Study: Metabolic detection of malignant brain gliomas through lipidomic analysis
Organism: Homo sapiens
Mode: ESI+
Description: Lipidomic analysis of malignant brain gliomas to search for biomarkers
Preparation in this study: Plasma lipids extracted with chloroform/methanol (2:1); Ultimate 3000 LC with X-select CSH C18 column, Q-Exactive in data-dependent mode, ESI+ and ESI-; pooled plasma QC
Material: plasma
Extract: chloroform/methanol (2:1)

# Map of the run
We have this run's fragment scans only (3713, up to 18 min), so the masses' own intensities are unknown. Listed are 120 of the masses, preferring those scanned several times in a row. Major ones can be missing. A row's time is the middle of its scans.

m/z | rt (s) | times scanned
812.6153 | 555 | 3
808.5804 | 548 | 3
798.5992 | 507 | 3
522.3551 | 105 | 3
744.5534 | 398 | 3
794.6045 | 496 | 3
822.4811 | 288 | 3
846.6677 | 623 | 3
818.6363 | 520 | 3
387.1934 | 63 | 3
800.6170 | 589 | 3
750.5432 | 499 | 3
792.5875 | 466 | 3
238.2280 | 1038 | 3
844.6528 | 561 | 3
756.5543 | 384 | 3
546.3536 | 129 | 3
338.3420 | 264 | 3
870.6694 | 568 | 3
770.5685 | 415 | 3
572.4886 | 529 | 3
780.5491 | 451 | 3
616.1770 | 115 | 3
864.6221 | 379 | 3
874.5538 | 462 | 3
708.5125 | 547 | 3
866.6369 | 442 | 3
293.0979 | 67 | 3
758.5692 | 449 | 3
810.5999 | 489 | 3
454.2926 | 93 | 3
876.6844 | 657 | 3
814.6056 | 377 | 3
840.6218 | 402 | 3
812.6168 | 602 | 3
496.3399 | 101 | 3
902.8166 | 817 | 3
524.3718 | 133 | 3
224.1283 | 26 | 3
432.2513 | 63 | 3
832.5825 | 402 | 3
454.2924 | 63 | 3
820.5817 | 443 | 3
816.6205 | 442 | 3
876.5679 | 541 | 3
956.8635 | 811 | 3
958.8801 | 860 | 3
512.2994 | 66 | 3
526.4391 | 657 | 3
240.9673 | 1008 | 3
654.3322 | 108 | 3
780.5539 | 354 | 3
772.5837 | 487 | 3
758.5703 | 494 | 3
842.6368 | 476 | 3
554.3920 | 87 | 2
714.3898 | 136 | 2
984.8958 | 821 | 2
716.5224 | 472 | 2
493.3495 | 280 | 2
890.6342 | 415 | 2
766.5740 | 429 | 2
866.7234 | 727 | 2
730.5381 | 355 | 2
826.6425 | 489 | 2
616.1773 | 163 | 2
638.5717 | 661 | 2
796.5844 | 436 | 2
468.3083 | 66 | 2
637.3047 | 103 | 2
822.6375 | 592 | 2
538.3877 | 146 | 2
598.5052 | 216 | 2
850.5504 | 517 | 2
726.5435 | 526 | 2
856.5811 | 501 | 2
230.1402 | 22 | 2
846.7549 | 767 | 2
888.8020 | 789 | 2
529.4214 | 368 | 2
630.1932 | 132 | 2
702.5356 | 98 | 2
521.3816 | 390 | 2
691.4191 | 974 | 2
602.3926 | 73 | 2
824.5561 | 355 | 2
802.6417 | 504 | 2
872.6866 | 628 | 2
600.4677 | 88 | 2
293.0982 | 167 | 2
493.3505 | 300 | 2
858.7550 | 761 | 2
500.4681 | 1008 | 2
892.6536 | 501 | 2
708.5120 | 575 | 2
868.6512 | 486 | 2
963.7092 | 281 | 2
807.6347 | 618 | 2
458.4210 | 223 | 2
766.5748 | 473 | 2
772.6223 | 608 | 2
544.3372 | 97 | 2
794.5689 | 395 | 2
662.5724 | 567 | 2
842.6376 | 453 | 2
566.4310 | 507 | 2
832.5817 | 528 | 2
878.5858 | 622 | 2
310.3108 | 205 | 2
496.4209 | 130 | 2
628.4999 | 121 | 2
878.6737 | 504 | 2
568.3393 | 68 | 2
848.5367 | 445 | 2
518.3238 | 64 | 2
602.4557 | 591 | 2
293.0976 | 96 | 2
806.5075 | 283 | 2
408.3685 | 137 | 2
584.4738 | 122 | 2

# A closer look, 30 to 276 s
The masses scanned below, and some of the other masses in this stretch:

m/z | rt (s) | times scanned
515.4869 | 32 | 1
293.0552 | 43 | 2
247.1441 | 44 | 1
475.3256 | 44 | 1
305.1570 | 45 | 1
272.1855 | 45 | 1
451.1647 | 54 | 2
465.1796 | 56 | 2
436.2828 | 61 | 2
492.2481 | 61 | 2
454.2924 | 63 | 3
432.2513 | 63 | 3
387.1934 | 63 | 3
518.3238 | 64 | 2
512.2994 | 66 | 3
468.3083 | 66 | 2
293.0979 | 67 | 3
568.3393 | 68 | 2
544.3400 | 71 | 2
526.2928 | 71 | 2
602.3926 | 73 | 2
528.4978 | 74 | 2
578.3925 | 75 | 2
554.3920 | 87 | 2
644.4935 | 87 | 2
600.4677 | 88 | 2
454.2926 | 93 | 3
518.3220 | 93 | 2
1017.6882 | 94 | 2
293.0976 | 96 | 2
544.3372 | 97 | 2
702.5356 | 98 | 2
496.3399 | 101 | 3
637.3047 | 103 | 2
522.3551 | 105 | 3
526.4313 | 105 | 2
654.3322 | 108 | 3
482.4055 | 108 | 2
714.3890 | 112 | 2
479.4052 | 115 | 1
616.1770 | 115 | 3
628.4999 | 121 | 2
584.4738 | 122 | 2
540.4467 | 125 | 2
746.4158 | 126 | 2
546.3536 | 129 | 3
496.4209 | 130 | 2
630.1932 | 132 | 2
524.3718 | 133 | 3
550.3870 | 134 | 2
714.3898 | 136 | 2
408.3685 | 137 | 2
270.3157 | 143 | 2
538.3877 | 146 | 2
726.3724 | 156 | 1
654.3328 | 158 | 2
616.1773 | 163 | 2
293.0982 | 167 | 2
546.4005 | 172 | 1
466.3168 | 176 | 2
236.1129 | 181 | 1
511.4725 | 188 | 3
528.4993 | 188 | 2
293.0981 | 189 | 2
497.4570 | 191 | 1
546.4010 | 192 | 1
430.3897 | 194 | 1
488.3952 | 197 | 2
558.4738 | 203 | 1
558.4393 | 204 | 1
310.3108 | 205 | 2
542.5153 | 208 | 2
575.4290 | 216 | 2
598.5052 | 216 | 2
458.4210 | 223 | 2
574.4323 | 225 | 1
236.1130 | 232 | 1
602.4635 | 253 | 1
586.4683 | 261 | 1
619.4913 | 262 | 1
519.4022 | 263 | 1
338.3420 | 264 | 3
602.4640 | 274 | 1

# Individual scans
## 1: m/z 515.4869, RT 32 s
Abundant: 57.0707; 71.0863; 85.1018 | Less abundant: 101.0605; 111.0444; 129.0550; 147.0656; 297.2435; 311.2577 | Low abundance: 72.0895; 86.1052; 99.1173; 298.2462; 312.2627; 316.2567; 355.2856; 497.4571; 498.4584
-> C31H64NO4+; most likely C31H60O4 as [M+NH4]+. No structure assigned. The selected precursor is its M+1 isotope peak.

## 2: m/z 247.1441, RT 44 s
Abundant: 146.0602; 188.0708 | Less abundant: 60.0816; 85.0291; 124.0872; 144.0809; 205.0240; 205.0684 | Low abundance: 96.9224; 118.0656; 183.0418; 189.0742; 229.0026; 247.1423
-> Likely Hypaphorine, C[N+](C)(C)C(Cc1c[nH]c2ccccc12)C(=O)O (C14H19N2O2, [M]+).
Annotated peaks:
- m/z 60.0816 C3H10N+ protonated trimethylamine
- m/z 85.0291 C4H5O2+
- m/z 118.0656 C8H8N+
- m/z 144.0809 C10H10N+
- m/z 146.0602 C9H8NO+
- m/z 188.0708 C11H10NO2+ (C3H9N lost)
- m/z 247.1423 C14H19N2O2+ (precursor)
Ranked candidates for C14H19N2O2 [M]+:
- Hypaphorine, C[N+](C)(C)C(Cc1c[nH]c2ccccc12)C(=O)O 0.87
- not listed 0.13

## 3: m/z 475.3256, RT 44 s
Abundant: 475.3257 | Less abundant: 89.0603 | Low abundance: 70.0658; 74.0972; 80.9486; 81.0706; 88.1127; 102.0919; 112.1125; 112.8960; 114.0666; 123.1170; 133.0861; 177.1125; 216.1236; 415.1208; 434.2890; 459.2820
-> Small ions: 123.1170 C9H15+, 114.0666 C4H8N3O+, 112.1125 C7H14N+, 102.0919 C5H12NO+, 89.0603 C4H9O2+, 88.1127 C5H14N+, 81.0706 C6H9+, 74.0972 C4H12N+, 70.0658 C4H8N+.

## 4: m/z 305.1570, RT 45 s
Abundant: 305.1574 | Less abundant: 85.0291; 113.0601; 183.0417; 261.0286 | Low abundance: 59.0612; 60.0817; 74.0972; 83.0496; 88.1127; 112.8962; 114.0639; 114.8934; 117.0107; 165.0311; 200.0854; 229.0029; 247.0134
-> Small ions: 88.1127 C5H14N+, 85.0291 C4H5O2+, 83.0496 C5H7O+, 74.0972 C4H12N+, 60.0817 C3H10N+, 59.0612 C2H7N2+.

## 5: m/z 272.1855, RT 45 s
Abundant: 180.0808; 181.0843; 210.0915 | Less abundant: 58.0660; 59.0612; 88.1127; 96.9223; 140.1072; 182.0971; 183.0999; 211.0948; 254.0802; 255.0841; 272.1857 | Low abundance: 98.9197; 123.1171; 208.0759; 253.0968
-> Composition C14H26NO4+; not identified further. This scan alone may not settle the call. Some main peaks are unassigned, so the spectrum may be mixed.

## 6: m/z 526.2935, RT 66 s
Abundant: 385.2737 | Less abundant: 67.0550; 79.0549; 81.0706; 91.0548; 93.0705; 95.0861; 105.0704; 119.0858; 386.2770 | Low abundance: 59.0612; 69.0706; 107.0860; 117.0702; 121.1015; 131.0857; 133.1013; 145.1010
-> Level 3: LPE 22:6 | C27H44NO7P | [M+H]+.
Annotated peaks:
- m/z 67.0550 C5H7+
- m/z 79.0549 C6H7+
- m/z 81.0706 C6H9+
- m/z 91.0548 C7H7+
- m/z 93.0705 C7H9+
- m/z 95.0861 C7H11+
- m/z 105.0704 C8H9+
- m/z 107.0860 C8H11+
- m/z 117.0702 C9H9+
- m/z 119.0858 C9H11+
- m/z 121.1015 C9H13+
- m/z 131.0857 C10H11+
- m/z 133.1013 C10H13+
- m/z 145.1010 C11H13+

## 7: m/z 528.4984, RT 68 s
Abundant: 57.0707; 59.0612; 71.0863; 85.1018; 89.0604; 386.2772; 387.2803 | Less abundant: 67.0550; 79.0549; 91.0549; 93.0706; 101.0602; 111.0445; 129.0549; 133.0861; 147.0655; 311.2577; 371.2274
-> C32H66NO4+; most likely C32H62O4 as [M+NH4]+. No structure assigned. Likely class: Fatty Acyls.
Annotated peaks:
- m/z 57.0707 C4H9+
- m/z 67.0550 C5H7+
- m/z 71.0863 C5H11+
- m/z 79.0549 C6H7+
- m/z 85.1018 C6H13+
- m/z 91.0549 C7H7+
- m/z 93.0706 C7H9+
- m/z 101.0602 C5H9O2+
- m/z 111.0445 C6H7O2+
- m/z 129.0549 C6H9O3+
- m/z 147.0655 C6H11O4+
Ranked candidates for C32H62O4 [M+NH4]+:
- bis(11-methyldodecyl) hexanedioate, CC(C)CCCCCCCCCCOC(=O)CCCCC(=O)OCCCCCCCCCCC(C)C 0.14
- ditridecyl hexanedioate, CCCCCCCCCCCCCOC(=O)CCCCC(=O)OCCCCCCCCCCCCC 0.11
- not listed 0.75

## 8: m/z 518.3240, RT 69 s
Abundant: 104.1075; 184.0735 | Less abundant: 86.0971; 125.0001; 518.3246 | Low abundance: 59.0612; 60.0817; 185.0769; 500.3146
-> Fragments are those of a lysophosphatidylcholine. Mass fits LPC 18:3, C26H48NO7P, as [M+H]+.
Annotated peaks:
- m/z 60.0817 C3H10N+
- m/z 86.0971 C5H12N+
- m/z 104.1075 C5H14NO+
- m/z 125.0001 C2H6O4P+
- m/z 184.0735 C5H15NO4P+
- m/z 500.3146 C26H47NO6P+ (H2O lost)
- m/z 518.3246 C26H49NO7P+ (precursor)

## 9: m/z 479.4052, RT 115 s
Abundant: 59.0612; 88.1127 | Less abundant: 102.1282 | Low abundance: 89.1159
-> Tentative composition C25H55N2O6+. Another ion of the same compound would help confirm this.
Annotated peaks:
- m/z 59.0612 C2H7N2+
- m/z 88.1127 C5H14N+
- m/z 102.1282 C6H16N+

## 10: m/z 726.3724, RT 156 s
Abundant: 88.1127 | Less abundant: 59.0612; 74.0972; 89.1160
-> Small ions: 88.1127 C5H14N+, 74.0972 C4H12N+, 59.0612 C2H7N2+.

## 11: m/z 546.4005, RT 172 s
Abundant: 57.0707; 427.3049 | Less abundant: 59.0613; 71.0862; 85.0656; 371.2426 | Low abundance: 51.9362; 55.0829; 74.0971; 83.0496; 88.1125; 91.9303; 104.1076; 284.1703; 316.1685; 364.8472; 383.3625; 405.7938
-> Small ions: 104.1076 C5H14NO+, 88.1125 C5H14N+, 85.0656 C5H9O+, 83.0496 C5H7O+, 74.0971 C4H12N+, 71.0862 C5H11+, 59.0613 C2H7N2+, 57.0707 C4H9+.

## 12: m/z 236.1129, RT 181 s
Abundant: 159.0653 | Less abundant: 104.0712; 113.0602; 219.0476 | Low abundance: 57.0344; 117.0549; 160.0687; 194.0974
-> [M+NH4]+ of C9H14O6; probably triacetin, CC(=O)OCC(COC(C)=O)OC(C)=O or a near isomer.
Annotated peaks:
- m/z 57.0344 C3H5O+
- m/z 113.0602 C6H9O2+
- m/z 159.0653 C7H11O4+ (C2H7NO2 lost)
Ranked candidates for C9H14O6 [M+NH4]+:
- triacetin, CC(=O)OCC(COC(C)=O)OC(C)=O 0.42
- 1,1-diacetyloxypropan-2-yl acetate, CC(=O)OC(C)C(OC(C)=O)OC(C)=O 0.04
- not listed 0.54

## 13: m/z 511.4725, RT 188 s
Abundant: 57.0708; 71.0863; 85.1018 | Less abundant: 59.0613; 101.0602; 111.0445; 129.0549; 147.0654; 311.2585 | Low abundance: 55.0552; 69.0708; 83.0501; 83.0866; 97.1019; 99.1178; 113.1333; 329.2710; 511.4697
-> Composition C32H63O4+; not identified further.
Annotated peaks:
- m/z 55.0552 C4H7+
- m/z 57.0708 C4H9+
- m/z 71.0863 C5H11+
- m/z 83.0501 C5H7O+
- m/z 85.1018 C6H13+
- m/z 99.1178 C7H15+
- m/z 101.0602 C5H9O2+
- m/z 111.0445 C6H7O2+
- m/z 129.0549 C6H9O3+
- m/z 147.0654 C6H11O4+
- m/z 311.2585 C19H35O3+
- m/z 329.2710 C19H37O4+
- m/z 511.4697 C32H63O4+ (precursor)

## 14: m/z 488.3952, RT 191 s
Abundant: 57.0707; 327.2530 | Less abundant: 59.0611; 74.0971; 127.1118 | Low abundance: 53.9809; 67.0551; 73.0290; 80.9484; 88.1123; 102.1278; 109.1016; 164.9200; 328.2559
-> Composition C27H54NO6+; not identified further.
Annotated peaks:
- m/z 57.0707 C4H9+
- m/z 73.0290 C3H5O2+
- m/z 109.1016 C8H13+
- m/z 127.1118 C8H15O+
- m/z 327.2530 C19H35O4+

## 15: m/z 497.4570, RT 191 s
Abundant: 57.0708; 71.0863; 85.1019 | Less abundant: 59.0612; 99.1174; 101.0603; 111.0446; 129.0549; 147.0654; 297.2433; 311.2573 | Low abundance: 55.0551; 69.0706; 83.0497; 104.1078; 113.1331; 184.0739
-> Composition C31H61O4+; not identified further.
Annotated peaks:
- m/z 55.0551 C4H7+
- m/z 57.0708 C4H9+
- m/z 71.0863 C5H11+
- m/z 83.0497 C5H7O+
- m/z 85.1019 C6H13+
- m/z 99.1174 C7H15+
- m/z 101.0603 C5H9O2+
- m/z 111.0446 C6H7O2+
- m/z 113.1331 C8H17+
- m/z 129.0549 C6H9O3+
- m/z 147.0654 C6H11O4+
- m/z 297.2433 C18H33O3+

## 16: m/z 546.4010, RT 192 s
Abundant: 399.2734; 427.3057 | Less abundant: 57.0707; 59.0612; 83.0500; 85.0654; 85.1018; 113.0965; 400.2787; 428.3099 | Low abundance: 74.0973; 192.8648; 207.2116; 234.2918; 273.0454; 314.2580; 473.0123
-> Small ions: 113.0965 C7H13O+, 85.1018 C6H13+, 85.0654 C5H9O+, 83.0500 C5H7O+, 74.0973 C4H12N+, 59.0612 C2H7N2+, 57.0707 C4H9+.

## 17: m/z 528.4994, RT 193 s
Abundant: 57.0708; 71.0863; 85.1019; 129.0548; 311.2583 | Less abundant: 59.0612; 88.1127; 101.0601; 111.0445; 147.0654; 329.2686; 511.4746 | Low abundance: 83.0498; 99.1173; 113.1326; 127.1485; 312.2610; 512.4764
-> Composition C32H66NO4+; not identified further.
Annotated peaks:
- m/z 57.0708 C4H9+
- m/z 71.0863 C5H11+
- m/z 83.0498 C5H7O+
- m/z 85.1019 C6H13+
- m/z 99.1173 C7H15+
- m/z 101.0601 C5H9O2+
- m/z 111.0445 C6H7O2+
- m/z 113.1326 C8H17+
- m/z 127.1485 C9H19+
- m/z 129.0548 C6H9O3+
- m/z 147.0654 C6H11O4+
- m/z 329.2686 C19H37O4+
- m/z 511.4746 C32H63O4+ (NH3 lost)

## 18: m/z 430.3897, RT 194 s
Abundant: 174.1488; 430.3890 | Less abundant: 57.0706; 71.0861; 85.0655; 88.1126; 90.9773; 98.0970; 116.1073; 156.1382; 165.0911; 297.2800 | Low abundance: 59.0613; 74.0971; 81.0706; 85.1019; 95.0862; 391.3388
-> C25H52NO4+; most likely C25H51NO4 as [M+H]+. No structure assigned. Likely class: Fatty Acyls.
Annotated peaks:
- m/z 57.0706 C4H9+
- m/z 71.0861 C5H11+
- m/z 74.0971 C4H12N+
- m/z 81.0706 C6H9+
- m/z 85.0655 C5H9O+
- m/z 85.1019 C6H13+
- m/z 88.1126 C5H14N+
- m/z 95.0862 C7H11+
- m/z 98.0970 C6H12N+
- m/z 116.1073 C6H14NO+
- m/z 156.1382 C9H18NO+
- m/z 165.0911 C10H13O2+
- m/z 174.1488 C9H20NO2+
- m/z 297.2800 C19H37O2+
- m/z 430.3890 C25H52NO4+ (precursor)
Ranked candidates for C25H51NO4 [M+H]+:
- CCCCCCCCCCCCCCCC(=O)OC(C)CN(CC(C)O)CC(C)O (in silico) 0.19
- not listed 0.81

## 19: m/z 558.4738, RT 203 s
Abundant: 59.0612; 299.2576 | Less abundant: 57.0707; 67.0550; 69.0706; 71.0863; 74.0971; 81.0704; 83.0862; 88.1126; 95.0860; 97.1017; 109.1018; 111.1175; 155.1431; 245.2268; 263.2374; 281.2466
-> Composition C32H64NO6+; not identified further. This scan alone may not settle the call.
Annotated peaks:
- m/z 57.0707 C4H9+
- m/z 67.0550 C5H7+
- m/z 69.0706 C5H9+
- m/z 71.0863 C5H11+
- m/z 81.0704 C6H9+
- m/z 83.0862 C6H11+
- m/z 95.0860 C7H11+
- m/z 97.1017 C7H13+
- m/z 109.1018 C8H13+
- m/z 111.1175 C8H15+
- m/z 155.1431 C10H19O+
- m/z 245.2268 C18H29+
- m/z 263.2374 C18H31O+

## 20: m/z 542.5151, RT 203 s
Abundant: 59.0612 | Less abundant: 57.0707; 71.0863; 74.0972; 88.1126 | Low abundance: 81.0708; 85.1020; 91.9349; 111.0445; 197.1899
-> Small ions: 88.1126 C5H14N+, 85.1020 C6H13+, 74.0972 C4H12N+, 71.0863 C5H11+, 59.0612 C2H7N2+, 57.0707 C4H9+.

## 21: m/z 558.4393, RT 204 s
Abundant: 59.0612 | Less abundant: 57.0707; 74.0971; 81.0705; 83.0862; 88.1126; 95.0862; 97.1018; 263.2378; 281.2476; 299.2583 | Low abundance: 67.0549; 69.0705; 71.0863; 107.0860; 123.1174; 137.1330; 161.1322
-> Tentative composition C31H60NO7+. Likely class: Glycerolipids. This scan alone may not settle the call.
Annotated peaks:
- m/z 57.0707 C4H9+
- m/z 67.0549 C5H7+
- m/z 69.0705 C5H9+
- m/z 71.0863 C5H11+
- m/z 81.0705 C6H9+
- m/z 83.0862 C6H11+
- m/z 95.0862 C7H11+
- m/z 97.1018 C7H13+
- m/z 107.0860 C8H11+
- m/z 123.1174 C9H15+
- m/z 137.1330 C10H17+
- m/z 161.1322 C12H17+
- m/z 263.2378 C18H31O+
- m/z 281.2476 C18H33O2+
- m/z 299.2583 C18H35O3+

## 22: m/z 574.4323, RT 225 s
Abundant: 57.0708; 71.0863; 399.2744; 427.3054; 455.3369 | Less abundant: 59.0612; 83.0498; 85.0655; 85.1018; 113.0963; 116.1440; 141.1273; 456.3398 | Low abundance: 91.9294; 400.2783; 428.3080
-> Small ions: 116.1440 C7H18N+, 85.1018 C6H13+, 85.0655 C5H9O+, 83.0498 C5H7O+, 71.0863 C5H11+, 59.0612 C2H7N2+, 57.0708 C4H9+.

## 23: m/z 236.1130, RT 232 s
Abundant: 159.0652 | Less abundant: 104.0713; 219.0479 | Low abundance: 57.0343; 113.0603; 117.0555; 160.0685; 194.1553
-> [M+NH4]+ of C9H14O6; probably triacetin, CC(=O)OCC(COC(C)=O)OC(C)=O or a near isomer.
Annotated peaks:
- m/z 57.0343 C3H5O+
- m/z 113.0603 C6H9O2+
- m/z 159.0652 C7H11O4+ (C2H7NO2 lost)
Ranked candidates for C9H14O6 [M+NH4]+:
- triacetin, CC(=O)OCC(COC(C)=O)OC(C)=O 0.42
- 1,1-diacetyloxypropan-2-yl acetate, CC(=O)OC(C)C(OC(C)=O)OC(C)=O 0.04
- not listed 0.54

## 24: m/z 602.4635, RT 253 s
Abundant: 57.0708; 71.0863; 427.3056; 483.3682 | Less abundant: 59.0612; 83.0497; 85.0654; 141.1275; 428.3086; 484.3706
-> Small ions: 85.0654 C5H9O+, 83.0497 C5H7O+, 71.0863 C5H11+, 59.0612 C2H7N2+, 57.0708 C4H9+.

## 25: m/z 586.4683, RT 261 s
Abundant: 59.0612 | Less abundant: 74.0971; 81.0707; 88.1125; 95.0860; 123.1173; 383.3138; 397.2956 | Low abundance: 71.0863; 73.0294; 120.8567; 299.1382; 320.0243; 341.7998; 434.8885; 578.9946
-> Composition C33H64NO7+; not identified further. This scan alone may not settle the call.
Annotated peaks:
- m/z 71.0863 C5H11+
- m/z 73.0294 C3H5O2+
- m/z 81.0707 C6H9+
- m/z 95.0860 C7H11+
- m/z 123.1173 C9H15+
- m/z 397.2956 C23H41O5+

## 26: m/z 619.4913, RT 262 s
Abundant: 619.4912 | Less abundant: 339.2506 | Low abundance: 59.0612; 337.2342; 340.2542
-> Tentative composition C36H68NaO6+.
Annotated peaks:
- m/z 339.2506 C18H36NaO4+
- m/z 619.4912 C36H68NaO6+ (precursor)

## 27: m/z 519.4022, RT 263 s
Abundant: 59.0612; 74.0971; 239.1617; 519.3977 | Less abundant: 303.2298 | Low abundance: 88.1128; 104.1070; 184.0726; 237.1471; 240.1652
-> Small ions: 88.1128 C5H14N+, 74.0971 C4H12N+, 59.0612 C2H7N2+.

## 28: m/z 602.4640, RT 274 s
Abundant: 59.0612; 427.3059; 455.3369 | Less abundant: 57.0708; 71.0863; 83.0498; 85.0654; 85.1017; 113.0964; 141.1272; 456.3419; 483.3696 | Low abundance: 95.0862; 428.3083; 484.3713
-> C33H64NO8+; most likely C33H60O8 as [M+NH4]+. No structure assigned.
Annotated peaks:
- m/z 57.0708 C4H9+
- m/z 71.0863 C5H11+
- m/z 83.0498 C5H7O+
- m/z 85.0654 C5H9O+
- m/z 85.1017 C6H13+
- m/z 113.0964 C7H13O+
- m/z 141.1272 C9H17O+
- m/z 427.3059 C24H43O6+
- m/z 455.3369 C26H47O6+
- m/z 483.3696 C28H51O6+
Ranked candidates for C33H60O8 [M+NH4]+:
- CCCCCCCCC(=O)OCC(COC(=O)CCCC)(COC(=O)CCCCCC)COC(=O)CCCCCC (in silico) 0.10
- CCCCCCCCC(=O)OCC(COC(=O)CCCC)(COC(=O)CCCC)COC(=O)CCCCCCCC 0.03
- CCCCCCC(=O)OCC(COC(=O)CCCCCC)(COC(=O)CCCCCC)COC(=O)CCCCCC 0.03
- not listed 0.84

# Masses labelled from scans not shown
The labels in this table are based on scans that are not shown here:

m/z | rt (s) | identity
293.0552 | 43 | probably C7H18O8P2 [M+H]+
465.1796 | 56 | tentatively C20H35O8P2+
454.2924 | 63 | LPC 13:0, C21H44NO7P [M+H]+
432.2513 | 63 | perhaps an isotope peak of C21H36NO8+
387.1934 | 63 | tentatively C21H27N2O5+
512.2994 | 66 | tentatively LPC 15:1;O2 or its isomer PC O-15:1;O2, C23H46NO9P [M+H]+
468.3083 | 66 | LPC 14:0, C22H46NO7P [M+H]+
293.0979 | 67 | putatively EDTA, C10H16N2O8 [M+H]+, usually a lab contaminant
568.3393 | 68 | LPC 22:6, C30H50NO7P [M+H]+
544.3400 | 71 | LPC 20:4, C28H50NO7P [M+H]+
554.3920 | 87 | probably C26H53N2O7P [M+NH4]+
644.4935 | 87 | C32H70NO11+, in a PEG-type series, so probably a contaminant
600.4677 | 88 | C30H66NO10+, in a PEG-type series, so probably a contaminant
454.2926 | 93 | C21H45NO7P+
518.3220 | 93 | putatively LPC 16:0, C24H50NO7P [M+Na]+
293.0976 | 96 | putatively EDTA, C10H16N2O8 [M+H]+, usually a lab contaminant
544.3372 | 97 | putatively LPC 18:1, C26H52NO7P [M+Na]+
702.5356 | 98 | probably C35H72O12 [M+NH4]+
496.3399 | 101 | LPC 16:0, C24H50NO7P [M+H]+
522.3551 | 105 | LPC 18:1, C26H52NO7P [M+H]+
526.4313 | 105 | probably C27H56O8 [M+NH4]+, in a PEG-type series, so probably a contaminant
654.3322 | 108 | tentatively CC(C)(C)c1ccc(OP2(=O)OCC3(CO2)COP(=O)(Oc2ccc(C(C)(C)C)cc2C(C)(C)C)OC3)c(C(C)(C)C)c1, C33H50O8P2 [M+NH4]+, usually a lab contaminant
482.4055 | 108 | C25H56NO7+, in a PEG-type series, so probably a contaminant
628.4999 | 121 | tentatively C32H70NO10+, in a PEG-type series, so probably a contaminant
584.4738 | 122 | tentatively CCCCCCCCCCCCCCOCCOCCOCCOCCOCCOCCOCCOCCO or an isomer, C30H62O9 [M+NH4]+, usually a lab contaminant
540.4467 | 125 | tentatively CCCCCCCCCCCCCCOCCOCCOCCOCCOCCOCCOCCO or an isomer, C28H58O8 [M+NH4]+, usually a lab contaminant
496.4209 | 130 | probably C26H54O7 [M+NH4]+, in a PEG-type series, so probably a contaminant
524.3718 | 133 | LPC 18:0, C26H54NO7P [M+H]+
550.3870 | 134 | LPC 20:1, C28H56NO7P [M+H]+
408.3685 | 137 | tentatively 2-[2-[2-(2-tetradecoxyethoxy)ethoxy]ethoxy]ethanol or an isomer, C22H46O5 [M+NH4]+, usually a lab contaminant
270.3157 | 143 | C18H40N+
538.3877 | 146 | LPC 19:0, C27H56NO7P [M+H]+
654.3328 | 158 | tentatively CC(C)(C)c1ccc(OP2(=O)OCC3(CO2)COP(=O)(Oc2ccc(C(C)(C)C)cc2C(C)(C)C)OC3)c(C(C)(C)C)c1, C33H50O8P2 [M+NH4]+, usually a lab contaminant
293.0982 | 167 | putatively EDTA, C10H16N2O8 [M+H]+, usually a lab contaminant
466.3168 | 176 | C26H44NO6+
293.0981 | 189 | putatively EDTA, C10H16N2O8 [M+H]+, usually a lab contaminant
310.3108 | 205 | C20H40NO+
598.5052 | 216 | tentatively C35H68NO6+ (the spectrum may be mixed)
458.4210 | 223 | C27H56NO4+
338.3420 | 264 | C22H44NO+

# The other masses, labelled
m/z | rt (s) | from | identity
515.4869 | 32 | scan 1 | perhaps an isotope peak of C31H64NO4+
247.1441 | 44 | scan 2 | likely Hypaphorine, C14H19N2O2 [M]+
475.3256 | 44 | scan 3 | unassigned
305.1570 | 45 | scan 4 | unassigned
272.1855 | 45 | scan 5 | probably C14H26NO4+ (the spectrum may be mixed)
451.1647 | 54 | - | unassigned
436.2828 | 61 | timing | probably [M+H-H2O]+ of the molecule that gives 454.2924 (LPC 13:0)
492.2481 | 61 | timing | probably [M+K]+ of the molecule that gives 454.2924 (LPC 13:0)
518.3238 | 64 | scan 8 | LPC 18:3, C26H48NO7P [M+H]+
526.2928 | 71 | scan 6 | LPE 22:6, C27H44NO7P [M+H]+
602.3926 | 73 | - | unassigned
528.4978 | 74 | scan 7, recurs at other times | probably C32H62O4 [M+NH4]+ (perhaps background, or a peak's tail)
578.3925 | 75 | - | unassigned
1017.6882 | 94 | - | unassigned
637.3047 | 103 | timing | probably [M+H]+ of the molecule that gives 654.3322 (C33H50O8P2), usually a lab contaminant
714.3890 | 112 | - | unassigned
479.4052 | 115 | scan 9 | tentatively C25H55N2O6+
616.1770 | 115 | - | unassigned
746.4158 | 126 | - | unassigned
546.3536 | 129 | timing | probably [M+Na]+ of the molecule that gives 524.3718 (LPC 18:0)
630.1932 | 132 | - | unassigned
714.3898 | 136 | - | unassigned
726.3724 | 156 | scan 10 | unassigned
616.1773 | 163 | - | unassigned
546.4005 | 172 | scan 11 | unassigned
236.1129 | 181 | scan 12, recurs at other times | likely triacetin or an isomer, C9H14O6 [M+NH4]+ (perhaps background, or a peak's tail)
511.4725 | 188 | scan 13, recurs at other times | C32H63O4+ (perhaps background, or a peak's tail)
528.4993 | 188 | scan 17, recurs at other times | C32H66NO4+ (perhaps background, or a peak's tail)
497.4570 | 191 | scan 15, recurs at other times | C31H61O4+ (perhaps background, or a peak's tail)
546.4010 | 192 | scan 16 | unassigned
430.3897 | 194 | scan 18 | probably C25H51NO4 [M+H]+
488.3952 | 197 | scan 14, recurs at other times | C27H54NO6+ (perhaps background, or a peak's tail)
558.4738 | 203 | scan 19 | probably C32H64NO6+
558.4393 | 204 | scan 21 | tentatively C31H60NO7+
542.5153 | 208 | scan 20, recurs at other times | unassigned (perhaps background, or a peak's tail)
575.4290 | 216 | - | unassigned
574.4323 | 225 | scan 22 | unassigned
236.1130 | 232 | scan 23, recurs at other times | likely triacetin or an isomer, C9H14O6 [M+NH4]+ (perhaps background, or a peak's tail)
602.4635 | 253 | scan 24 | unassigned
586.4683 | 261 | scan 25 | probably C33H64NO7+
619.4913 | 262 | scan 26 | tentatively C36H68NaO6+
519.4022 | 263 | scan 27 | unassigned
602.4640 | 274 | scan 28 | probably C33H60O8 [M+NH4]+

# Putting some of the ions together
- At 63 s, 3 masses probably come from one molecule, LPC 13:0 (C21H44NO7P): 454.2924 [M+H]+, 492.2481 [M+K]+ and 436.2828 [M+H-H2O]+.
- At 108 s, 2 masses probably come from one molecule, tentatively CC(C)(C)c1ccc(OP2(=O)OCC3(CO2)COP(=O)(Oc2ccc(C(C)(C)C)cc2C(C)(C)C)OC3)c(C(C)(C)C)c1 (C33H50O8P2), usually a lab contaminant: 654.3322 [M+NH4]+ and 637.3047 [M+H]+.
- At 133 s, 2 masses probably come from one molecule, LPC 18:0 (C26H54NO7P): 524.3718 [M+H]+ and 546.3536 [M+Na]+.